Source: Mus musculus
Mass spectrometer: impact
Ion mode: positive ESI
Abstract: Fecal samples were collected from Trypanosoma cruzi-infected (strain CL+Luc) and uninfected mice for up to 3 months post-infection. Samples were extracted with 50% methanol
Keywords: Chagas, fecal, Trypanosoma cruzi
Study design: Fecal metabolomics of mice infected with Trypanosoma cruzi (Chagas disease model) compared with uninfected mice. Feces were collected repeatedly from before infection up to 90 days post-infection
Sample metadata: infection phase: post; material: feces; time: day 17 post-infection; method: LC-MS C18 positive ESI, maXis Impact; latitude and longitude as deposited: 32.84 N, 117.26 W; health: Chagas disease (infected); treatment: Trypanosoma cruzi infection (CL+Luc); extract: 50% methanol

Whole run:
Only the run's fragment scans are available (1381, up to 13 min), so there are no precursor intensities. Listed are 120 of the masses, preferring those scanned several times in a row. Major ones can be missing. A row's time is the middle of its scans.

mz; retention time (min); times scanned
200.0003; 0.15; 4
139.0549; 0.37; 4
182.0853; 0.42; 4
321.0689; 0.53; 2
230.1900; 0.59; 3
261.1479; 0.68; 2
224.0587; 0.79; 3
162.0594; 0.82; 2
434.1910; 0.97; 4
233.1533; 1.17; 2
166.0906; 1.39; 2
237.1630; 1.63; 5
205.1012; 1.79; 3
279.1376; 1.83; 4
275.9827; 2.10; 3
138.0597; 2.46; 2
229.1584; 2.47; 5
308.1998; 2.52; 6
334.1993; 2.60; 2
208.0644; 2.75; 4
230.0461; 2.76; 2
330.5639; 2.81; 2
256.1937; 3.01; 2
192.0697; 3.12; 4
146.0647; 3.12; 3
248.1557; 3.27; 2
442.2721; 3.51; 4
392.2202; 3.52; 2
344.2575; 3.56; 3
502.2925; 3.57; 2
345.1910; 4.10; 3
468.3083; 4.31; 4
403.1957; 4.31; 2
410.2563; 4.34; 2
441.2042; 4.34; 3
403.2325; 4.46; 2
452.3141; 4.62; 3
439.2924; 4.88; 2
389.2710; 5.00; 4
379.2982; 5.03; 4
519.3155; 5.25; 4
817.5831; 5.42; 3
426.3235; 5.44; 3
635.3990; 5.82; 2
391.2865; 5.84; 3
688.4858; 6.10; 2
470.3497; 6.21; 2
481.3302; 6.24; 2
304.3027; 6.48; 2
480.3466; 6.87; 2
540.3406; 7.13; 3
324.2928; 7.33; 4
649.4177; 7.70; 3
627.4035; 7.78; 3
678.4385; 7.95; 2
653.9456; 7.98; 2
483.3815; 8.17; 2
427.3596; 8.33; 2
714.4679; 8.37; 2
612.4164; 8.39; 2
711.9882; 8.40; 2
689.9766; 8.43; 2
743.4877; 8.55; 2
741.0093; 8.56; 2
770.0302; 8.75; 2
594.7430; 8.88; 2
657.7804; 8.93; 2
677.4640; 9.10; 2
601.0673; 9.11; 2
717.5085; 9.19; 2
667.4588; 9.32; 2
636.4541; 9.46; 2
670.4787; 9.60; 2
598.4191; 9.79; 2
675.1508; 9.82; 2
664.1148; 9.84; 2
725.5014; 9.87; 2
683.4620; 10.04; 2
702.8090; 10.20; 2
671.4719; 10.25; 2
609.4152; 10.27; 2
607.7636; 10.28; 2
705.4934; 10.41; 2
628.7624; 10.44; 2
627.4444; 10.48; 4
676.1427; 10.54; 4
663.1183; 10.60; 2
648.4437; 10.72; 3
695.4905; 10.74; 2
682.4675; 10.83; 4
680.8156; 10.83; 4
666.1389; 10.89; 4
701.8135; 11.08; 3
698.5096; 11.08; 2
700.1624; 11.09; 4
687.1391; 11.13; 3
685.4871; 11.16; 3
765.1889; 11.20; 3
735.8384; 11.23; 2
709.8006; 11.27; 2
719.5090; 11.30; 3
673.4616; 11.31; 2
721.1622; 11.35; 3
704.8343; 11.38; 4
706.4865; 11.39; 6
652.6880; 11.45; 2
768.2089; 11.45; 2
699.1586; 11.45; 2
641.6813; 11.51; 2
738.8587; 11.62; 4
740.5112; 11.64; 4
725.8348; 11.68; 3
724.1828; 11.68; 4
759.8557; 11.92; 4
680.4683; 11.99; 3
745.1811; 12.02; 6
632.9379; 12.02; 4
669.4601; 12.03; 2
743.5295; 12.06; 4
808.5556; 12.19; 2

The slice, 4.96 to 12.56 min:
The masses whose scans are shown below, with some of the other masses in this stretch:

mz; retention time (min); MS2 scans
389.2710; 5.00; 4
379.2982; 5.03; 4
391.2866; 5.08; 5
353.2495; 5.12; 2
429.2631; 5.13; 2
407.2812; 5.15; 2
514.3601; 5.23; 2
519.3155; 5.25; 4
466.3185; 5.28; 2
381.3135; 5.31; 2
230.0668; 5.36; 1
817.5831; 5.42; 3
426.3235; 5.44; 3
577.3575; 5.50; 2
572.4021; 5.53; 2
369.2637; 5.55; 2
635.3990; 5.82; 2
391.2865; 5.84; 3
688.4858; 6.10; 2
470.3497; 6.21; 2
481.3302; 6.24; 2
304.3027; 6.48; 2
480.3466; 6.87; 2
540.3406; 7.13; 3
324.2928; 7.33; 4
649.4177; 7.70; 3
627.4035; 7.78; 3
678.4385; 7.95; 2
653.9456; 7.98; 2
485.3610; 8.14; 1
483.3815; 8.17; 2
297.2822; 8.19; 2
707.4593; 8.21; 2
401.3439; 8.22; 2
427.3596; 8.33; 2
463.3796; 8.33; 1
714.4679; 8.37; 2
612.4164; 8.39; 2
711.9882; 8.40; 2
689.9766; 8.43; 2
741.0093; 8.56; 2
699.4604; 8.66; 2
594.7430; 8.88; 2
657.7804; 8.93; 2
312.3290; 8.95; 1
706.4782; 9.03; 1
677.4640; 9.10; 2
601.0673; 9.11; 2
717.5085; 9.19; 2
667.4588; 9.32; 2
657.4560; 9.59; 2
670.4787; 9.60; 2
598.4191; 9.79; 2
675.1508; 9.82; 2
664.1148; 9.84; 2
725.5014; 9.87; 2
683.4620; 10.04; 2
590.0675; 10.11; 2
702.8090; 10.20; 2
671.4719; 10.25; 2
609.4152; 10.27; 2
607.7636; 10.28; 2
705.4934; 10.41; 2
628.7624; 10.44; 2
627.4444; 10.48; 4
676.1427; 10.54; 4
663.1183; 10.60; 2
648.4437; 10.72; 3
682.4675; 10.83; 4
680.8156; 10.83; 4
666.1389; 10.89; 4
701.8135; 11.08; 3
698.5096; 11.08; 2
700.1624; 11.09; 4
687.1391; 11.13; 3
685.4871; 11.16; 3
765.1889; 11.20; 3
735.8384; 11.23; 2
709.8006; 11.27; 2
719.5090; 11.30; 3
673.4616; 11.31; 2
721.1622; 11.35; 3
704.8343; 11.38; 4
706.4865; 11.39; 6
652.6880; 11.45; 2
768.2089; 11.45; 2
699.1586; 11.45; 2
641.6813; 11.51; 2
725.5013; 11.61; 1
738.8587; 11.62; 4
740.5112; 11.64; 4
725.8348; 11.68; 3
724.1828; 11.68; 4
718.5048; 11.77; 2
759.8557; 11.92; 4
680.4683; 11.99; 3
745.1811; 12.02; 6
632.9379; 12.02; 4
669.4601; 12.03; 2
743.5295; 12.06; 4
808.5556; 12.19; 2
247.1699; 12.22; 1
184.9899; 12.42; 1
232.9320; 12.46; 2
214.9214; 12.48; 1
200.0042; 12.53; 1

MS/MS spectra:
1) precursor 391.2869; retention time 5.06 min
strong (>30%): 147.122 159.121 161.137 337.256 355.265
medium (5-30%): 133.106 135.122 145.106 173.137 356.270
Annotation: The ion is C24H39O4+. This scan alone may not settle the call. Some main peaks are unassigned, so the spectrum may be mixed.

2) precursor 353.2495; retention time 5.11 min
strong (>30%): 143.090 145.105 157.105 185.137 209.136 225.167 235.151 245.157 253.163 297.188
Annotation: Tentative composition C24H33O2+. This scan alone may not settle the call. Some main peaks are unassigned, so the spectrum may be mixed.

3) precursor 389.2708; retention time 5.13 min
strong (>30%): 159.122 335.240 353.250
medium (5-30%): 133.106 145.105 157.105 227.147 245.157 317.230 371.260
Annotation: The ion is C24H37O4+. This scan alone may not settle the call. Some main peaks are unassigned, so the spectrum may be mixed.

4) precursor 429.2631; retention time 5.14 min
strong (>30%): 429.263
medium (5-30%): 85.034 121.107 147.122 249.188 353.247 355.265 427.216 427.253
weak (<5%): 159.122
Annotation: Tentative composition C24H38NaO5+.

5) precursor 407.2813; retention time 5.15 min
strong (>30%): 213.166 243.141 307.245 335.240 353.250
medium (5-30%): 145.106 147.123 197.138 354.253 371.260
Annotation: [M+H]+ of C24H38O5, probably 3-alpha-7-beta-12-keto, CC(CCC(=O)O)C1CCC2C3C(O)CC4CC(O)CCC4(C)C3CC(=O)C12C.
Candidates for C24H38O5 [M+H]+, with the chance of each: 3-alpha-7-beta-12-keto, CC(CCC(=O)O)C1CCC2C3C(O)CC4CC(O)CCC4(C)C3CC(=O)C12C, p=0.73 | other, p=0.27
Peak assignments: 213.166 C16H21+ | 307.245 C23H31+ | 335.240 C24H31O+ | 353.250 C24H33O2+ loss of 3 H2O | 371.260 C24H35O3+ loss of 2 H2O

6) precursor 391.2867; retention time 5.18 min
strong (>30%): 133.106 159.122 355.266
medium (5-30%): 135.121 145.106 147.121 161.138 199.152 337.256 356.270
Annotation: The ion is C24H39O4+. This scan alone may not settle the call. Some main peaks are unassigned, so the spectrum may be mixed.

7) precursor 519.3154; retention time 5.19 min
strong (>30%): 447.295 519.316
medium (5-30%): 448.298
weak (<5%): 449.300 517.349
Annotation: C24H48NaO10+; most likely C24H48O10 as [M+Na]+. No structure assigned.
Candidates for C24H48O10 [M+Na]+, with the chance of each: CC(O)COC(C)COC(C)COC(C)COC(C)COC(C)COC(C)COCCC(=O)O, p=0.22 | CC(O)COC(C)COC(C)COC(C)COC(C)COC(C)COC(C)COC(C)C(=O)O (in silico), p=0.04 | CCCCCCCOCCOCCOCCOCCOCCOCCOCCOCCC(=O)O, p=0.03 | CC(CO)OCC(C)OCC(C)OCC(C)OCC(C)OCC(C)OCC(C)OCCC(=O)O (in silico), p=0.03 | other, p=0.68

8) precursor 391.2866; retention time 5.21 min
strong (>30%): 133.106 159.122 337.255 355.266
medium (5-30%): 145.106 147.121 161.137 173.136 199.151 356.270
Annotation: The ion is C24H39O4+. This scan alone may not settle the call. Some main peaks are unassigned, so the spectrum may be mixed.

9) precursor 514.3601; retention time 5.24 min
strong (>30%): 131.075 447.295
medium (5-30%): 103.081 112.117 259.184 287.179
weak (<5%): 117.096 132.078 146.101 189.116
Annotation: Comes out with scan 7, and the two masses fit one molecule, C24H48O10, as [M+Na]+ there and [M+NH4]+ here. The ion is then C24H52NO10+.
Peak assignments: 447.295 C23H43O8+

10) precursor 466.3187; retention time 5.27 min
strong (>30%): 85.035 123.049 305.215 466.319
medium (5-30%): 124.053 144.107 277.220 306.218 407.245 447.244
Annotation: The ion is C26H44NO6+.

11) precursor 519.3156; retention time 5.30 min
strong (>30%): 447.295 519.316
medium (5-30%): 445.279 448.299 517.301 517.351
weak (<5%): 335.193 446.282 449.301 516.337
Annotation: C24H48NaO10+; most likely C24H48O10 as [M+Na]+. No structure assigned. This scan alone may not settle the call.
Candidates for C24H48O10 [M+Na]+, with the chance of each: CC(O)COC(C)COC(C)COC(C)COC(C)COC(C)COC(C)COCCC(=O)O, p=0.16 | CC(O)COC(C)COC(C)COC(C)COC(C)COC(C)COC(C)COC(C)C(=O)O (in silico), p=0.03 | other, p=0.81

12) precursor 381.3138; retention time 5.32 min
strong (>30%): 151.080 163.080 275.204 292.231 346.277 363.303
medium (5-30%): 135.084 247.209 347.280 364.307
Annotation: Tentative composition C22H41N2O3+. This scan alone may not settle the call.

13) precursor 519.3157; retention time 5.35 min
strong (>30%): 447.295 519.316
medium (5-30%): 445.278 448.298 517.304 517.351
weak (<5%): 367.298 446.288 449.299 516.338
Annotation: C24H48NaO10+; most likely C24H48O10 as [M+Na]+. No structure assigned. This scan alone may not settle the call.
Candidates for C24H48O10 [M+Na]+, with the chance of each: CC(O)COC(C)COC(C)COC(C)COC(C)COC(C)COC(C)COCCC(=O)O, p=0.16 | CC(O)COC(C)COC(C)COC(C)COC(C)COC(C)COC(C)COC(C)C(=O)O (in silico), p=0.03 | other, p=0.81
Peak assignments: 445.278 C21H42NaO8+ loss of C3H6O2 | 519.316 precursor

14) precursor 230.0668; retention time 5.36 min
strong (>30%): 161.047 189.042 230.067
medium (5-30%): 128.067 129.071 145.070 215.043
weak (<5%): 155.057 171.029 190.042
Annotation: Tentative composition C13H12NOS+. This scan alone may not settle the call.

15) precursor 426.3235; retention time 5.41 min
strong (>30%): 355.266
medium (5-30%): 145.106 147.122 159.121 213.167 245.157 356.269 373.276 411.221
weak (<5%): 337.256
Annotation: Likely cholic acid, CC(CCC(=O)O)C1CCC2C3C(O)CC4CC(O)CCC4(C)C3CC(O)C12C or a close isomer (C24H40O5, [M+NH4]+). Likely class: Steroids and steroid derivatives. This scan alone may not settle the call.
Candidates for C24H40O5 [M+NH4]+, with the chance of each: cholic acid, CC(CCC(=O)O)C1CCC2C3C(O)CC4CC(O)CCC4(C)C3CC(O)C12C, p=0.10 | 1,3,12-Trihydroxycholan-24-oic acid, CC(CCC(=O)O)C1CCC2C3CCC4CC(O)CC(O)C4(C)C3CC(O)C12C, p=0.05 | CC(CCC(=O)O)C1CC(O)C2C3CCC4CC(O)CCC4(C)C3C(O)CC12C, p=0.03 | other, p=0.82
Peak assignments: 337.256 C24H33O+ | 355.266 C24H35O2+ | 373.276 C24H37O3+ loss of 2 H2O + NH3

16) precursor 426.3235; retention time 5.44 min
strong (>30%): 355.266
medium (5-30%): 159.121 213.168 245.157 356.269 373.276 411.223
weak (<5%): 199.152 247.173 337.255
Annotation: Likely cholic acid, CC(CCC(=O)O)C1CCC2C3C(O)CC4CC(O)CCC4(C)C3CC(O)C12C or a close isomer (C24H40O5, [M+NH4]+). This scan alone may not settle the call.
Candidates for C24H40O5 [M+NH4]+, with the chance of each: cholic acid, CC(CCC(=O)O)C1CCC2C3C(O)CC4CC(O)CCC4(C)C3CC(O)C12C, p=0.10 | 1,3,12-Trihydroxycholan-24-oic acid, CC(CCC(=O)O)C1CCC2C3CCC4CC(O)CC(O)C4(C)C3CC(O)C12C, p=0.05 | CC(CCC(=O)O)C1CC(O)C2C3CCC4CC(O)CCC4(C)C3C(O)CC12C, p=0.03 | other, p=0.82
Peak assignments: 337.255 C24H33O+ | 355.266 C24H35O2+ | 373.276 C24H37O3+ loss of 2 H2O + NH3

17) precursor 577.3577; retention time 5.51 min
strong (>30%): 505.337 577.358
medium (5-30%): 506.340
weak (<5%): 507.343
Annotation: C27H54NaO11+; most likely C27H54O11 as [M+Na]+. No structure assigned. Likely class: Organooxygen compounds. Another ion of the same compound would help confirm this.

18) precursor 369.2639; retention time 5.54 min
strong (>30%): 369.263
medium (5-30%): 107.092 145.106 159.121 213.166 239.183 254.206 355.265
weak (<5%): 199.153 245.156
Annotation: Tentative composition C21H37O5+. Another ion of the same compound would help confirm this.

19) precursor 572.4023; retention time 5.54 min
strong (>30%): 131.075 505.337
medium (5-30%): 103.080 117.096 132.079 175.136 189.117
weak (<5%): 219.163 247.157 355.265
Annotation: Comes out with scan 17, and together they fit one molecule, C27H54O11, as [M+Na]+ there and [M+NH4]+ here. That would make the ion C27H58NO11+.

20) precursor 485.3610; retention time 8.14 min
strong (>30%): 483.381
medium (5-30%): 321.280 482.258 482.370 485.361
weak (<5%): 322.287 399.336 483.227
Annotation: The ion is C29H50NaO4+. Another ion of the same compound would help confirm this. Some main peaks are unassigned, so the spectrum may be mixed.

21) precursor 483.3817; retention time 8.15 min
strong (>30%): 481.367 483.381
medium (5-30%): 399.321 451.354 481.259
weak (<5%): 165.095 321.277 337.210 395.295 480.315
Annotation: Tentative composition C30H52NaO3+. This scan alone may not settle the call.

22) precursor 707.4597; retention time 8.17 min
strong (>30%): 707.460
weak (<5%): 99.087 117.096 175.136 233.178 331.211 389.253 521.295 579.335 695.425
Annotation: Tentative composition C34H68NaO13+. This scan alone may not settle the call.

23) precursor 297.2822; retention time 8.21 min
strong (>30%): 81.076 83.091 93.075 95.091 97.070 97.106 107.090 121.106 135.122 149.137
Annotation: The ion is C19H37O2+. This scan alone may not settle the call. Some main peaks are unassigned, so the spectrum may be mixed.

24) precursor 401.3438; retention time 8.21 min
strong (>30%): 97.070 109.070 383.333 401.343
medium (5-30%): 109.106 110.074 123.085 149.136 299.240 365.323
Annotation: C27H45O2+; most likely C27H44O2 as [M+H]+. No structure assigned. Some main peaks are unassigned, so the spectrum may be mixed.

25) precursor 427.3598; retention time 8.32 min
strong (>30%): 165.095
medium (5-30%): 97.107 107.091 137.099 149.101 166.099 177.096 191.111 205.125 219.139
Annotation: The ion is C29H47O2+. This scan alone may not settle the call. Some main peaks are unassigned, so the spectrum may be mixed.

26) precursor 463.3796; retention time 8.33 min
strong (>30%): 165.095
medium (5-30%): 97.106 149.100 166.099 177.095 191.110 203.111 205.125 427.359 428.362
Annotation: Tentative composition C29H51O4+. Another ion of the same compound would help confirm this. Some main peaks are unassigned, so the spectrum may be mixed.

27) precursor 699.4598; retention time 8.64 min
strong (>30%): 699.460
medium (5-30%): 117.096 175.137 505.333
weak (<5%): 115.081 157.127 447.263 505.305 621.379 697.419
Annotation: Formula: undetermined. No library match.

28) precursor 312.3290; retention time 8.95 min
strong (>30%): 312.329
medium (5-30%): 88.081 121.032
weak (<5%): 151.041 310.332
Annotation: The ion is C20H42NO+. This scan alone may not settle the call.

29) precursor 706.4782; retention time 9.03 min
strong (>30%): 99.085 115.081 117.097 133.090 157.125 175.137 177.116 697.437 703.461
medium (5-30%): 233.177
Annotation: Low-mass fragments fit 157.125 C9H17O2+. Formula: undetermined. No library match.

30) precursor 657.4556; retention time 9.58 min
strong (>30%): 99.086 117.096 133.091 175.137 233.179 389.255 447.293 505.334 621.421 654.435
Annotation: Tentative composition C34H66NaO10+. This spectrum alone may not be enough to confirm it. Some main peaks are unassigned, so the spectrum may be mixed.

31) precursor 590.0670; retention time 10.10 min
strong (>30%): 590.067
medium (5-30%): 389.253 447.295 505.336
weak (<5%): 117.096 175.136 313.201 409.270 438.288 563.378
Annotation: Reads as inorganic or metal-containing ion. This scan alone may not settle the call.

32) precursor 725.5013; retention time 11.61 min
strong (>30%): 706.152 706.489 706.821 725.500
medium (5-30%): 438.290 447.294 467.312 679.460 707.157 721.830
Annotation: Losses from the precursor: C2H6O to 679.460. Formula: undetermined. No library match.

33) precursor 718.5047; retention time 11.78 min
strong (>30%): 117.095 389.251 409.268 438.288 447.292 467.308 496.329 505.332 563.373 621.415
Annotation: Candidate ion formulas, none certain: C38H73NO9P+, score 0.22. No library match.

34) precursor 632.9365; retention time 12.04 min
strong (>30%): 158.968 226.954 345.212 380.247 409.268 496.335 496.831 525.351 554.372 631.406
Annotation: Reads as inorganic or metal-containing ion. This scan alone may not settle the call.

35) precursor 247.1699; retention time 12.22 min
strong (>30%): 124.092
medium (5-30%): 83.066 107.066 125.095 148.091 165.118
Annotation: Tentative composition C12H19N6+. This scan alone may not settle the call. Some main peaks are unassigned, so the spectrum may be mixed.

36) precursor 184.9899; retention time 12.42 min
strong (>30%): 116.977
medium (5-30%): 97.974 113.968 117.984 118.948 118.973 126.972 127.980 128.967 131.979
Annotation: Reads as inorganic or metal-containing ion.

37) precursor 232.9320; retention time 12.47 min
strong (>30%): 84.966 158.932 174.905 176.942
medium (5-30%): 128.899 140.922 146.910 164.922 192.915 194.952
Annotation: Reads as inorganic or metal-containing ion.

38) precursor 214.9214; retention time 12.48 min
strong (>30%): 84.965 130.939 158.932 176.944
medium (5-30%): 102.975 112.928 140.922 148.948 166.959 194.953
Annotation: Reads as inorganic or metal-containing ion.

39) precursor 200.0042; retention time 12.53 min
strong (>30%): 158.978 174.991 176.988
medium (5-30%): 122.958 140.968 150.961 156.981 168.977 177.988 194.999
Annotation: Reads as inorganic or metal-containing ion.

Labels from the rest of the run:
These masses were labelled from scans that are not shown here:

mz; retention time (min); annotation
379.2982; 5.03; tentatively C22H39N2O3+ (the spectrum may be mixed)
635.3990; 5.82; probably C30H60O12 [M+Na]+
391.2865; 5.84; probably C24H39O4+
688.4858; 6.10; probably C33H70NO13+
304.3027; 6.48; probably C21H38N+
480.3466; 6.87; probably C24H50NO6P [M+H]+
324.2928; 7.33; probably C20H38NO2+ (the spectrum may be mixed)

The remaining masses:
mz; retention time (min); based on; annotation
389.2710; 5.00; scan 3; probably C24H37O4+ (the spectrum may be mixed)
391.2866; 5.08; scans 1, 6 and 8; probably C24H39O4+ (the spectrum may be mixed)
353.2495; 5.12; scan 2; tentatively C24H33O2+ (the spectrum may be mixed)
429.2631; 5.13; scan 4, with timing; probably [M+Na]+ of the molecule that gives 407.2812 (likely 3-alpha-7-beta-12-keto)
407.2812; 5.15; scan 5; likely 3-alpha-7-beta-12-keto, C24H38O5 [M+H]+
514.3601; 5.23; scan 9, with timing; probably [M+NH4]+ of the molecule that gives 519.3155 (C24H48O10)
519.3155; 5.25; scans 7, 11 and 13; probably C24H48O10 [M+Na]+
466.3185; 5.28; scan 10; probably C26H44NO6+
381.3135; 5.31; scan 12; tentatively C22H41N2O3+
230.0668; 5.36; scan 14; tentatively C13H12NOS+
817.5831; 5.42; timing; probably [2M+H]+ of the molecule that gives 426.3235 (likely cholic acid or an isomer)
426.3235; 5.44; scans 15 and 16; likely cholic acid or an isomer, C24H40O5 [M+NH4]+
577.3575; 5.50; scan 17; probably C27H54O11 [M+Na]+
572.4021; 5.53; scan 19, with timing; probably [M+NH4]+ of the molecule that gives 577.3575 (C27H54O11)
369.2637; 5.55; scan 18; tentatively C21H37O5+
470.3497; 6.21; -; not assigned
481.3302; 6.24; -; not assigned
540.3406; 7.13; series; probably a PEG-type polymer or detergent, in a series 44.026 Da apart in neutral mass
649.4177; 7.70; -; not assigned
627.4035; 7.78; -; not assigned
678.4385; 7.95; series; probably a PEG-type polymer or detergent, in a series 44.026 Da apart in neutral mass
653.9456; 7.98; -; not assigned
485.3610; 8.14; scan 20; probably C29H50NaO4+ (the spectrum may be mixed)
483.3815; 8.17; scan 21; tentatively C30H52NaO3+
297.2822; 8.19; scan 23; probably C19H37O2+ (the spectrum may be mixed)
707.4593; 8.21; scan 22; tentatively C34H68NaO13+
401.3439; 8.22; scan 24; probably C27H44O2 [M+H]+ (the spectrum may be mixed)
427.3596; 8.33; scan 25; probably C29H47O2+ (the spectrum may be mixed)
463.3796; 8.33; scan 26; tentatively C29H51O4+ (the spectrum may be mixed)
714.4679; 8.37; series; probably a PEG-type polymer or detergent, in a series 44.026 Da apart in neutral mass
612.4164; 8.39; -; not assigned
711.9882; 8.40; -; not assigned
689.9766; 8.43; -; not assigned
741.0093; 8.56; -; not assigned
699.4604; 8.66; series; probably a PEG-type polymer or detergent, in a series 44.026 Da apart in neutral mass
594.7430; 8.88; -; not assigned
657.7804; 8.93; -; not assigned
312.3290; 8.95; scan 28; probably C20H42NO+
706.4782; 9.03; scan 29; not assigned
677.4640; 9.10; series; probably a PEG-type polymer or detergent, in a series 44.026 Da apart in neutral mass
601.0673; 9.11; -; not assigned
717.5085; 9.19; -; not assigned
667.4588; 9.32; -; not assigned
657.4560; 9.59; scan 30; tentatively C34H66NaO10+ (the spectrum may be mixed), in a PEG-type series, so probably a contaminant
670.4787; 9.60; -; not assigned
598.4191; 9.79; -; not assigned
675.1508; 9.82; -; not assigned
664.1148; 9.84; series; probably a PEG-type polymer or detergent, in a series 44.026 Da apart in neutral mass
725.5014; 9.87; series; probably a PEG-type polymer or detergent, in a series 44.026 Da apart in neutral mass
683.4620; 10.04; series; probably a PEG-type polymer or detergent, in a series 44.026 Da apart in neutral mass
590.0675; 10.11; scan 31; probably an inorganic or metal-containing ion
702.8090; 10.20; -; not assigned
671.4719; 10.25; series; probably a PEG-type polymer or detergent, in a series 44.026 Da apart in neutral mass
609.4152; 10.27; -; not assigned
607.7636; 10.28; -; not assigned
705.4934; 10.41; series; probably a PEG-type polymer or detergent, in a series 44.026 Da apart in neutral mass
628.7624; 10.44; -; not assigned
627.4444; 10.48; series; probably a PEG-type polymer or detergent, in a series 44.026 Da apart in neutral mass
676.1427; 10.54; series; probably a PEG-type polymer or detergent, in a series 44.026 Da apart in neutral mass
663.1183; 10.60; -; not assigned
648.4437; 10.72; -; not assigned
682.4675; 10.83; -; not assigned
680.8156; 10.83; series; probably a PEG-type polymer or detergent, in a series 44.026 Da apart in neutral mass
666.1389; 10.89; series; probably a PEG-type polymer or detergent, in a series 44.026 Da apart in neutral mass
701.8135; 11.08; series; probably a PEG-type polymer or detergent, in a series 44.026 Da apart in neutral mass
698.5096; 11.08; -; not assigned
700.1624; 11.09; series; probably a PEG-type polymer or detergent, in a series 44.026 Da apart in neutral mass
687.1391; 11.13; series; probably a PEG-type polymer or detergent, in a series 44.026 Da apart in neutral mass
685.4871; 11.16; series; probably a PEG-type polymer or detergent, in a series 44.026 Da apart in neutral mass
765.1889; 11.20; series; probably a PEG-type polymer or detergent, in a series 44.026 Da apart in neutral mass
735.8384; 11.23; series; probably a PEG-type polymer or detergent, in a series 44.026 Da apart in neutral mass
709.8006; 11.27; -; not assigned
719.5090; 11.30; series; probably a PEG-type polymer or detergent, in a series 44.026 Da apart in neutral mass
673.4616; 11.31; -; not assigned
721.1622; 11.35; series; probably a PEG-type polymer or detergent, in a series 44.026 Da apart in neutral mass
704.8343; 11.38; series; probably a PEG-type polymer or detergent, in a series 44.026 Da apart in neutral mass
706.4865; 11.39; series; probably a PEG-type polymer or detergent, in a series 44.026 Da apart in neutral mass
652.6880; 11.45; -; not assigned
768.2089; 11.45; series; probably a PEG-type polymer or detergent, in a series 44.026 Da apart in neutral mass
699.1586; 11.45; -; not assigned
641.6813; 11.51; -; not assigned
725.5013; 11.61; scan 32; not assigned
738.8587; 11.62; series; probably a PEG-type polymer or detergent, in a series 44.026 Da apart in neutral mass
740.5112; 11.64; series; probably a PEG-type polymer or detergent, in a series 44.026 Da apart in neutral mass
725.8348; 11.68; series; probably a PEG-type polymer or detergent, in a series 44.026 Da apart in neutral mass
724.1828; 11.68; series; probably a PEG-type polymer or detergent, in a series 44.026 Da apart in neutral mass
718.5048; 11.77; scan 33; not assigned
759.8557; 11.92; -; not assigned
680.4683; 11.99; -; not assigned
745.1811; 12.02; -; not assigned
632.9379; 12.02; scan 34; probably an inorganic or metal-containing ion
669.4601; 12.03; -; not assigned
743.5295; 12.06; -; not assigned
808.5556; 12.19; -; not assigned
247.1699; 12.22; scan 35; tentatively C12H19N6+ (the spectrum may be mixed)
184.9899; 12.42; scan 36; probably an inorganic or metal-containing ion
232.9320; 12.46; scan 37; probably an inorganic or metal-containing ion
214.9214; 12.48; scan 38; probably an inorganic or metal-containing ion
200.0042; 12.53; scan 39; probably an inorganic or metal-containing ion

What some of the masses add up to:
- At 5.15 min, 2 masses probably come from one molecule, likely 3-alpha-7-beta-12-keto (C24H38O5): 407.2812 [M+H]+ and 429.2631 [M+Na]+.
- At 5.25 min, 2 masses probably come from one molecule, C24H48O10: 519.3155 [M+Na]+ and 514.3601 [M+NH4]+.
- At 5.44 min, 2 masses probably come from one molecule, likely cholic acid or an isomer (C24H40O5): 426.3235 [M+NH4]+ and 817.5831 [2M+H]+.
- At 5.50 min, 2 masses probably come from one molecule, C27H54O11: 577.3575 [M+Na]+ and 572.4021 [M+NH4]+.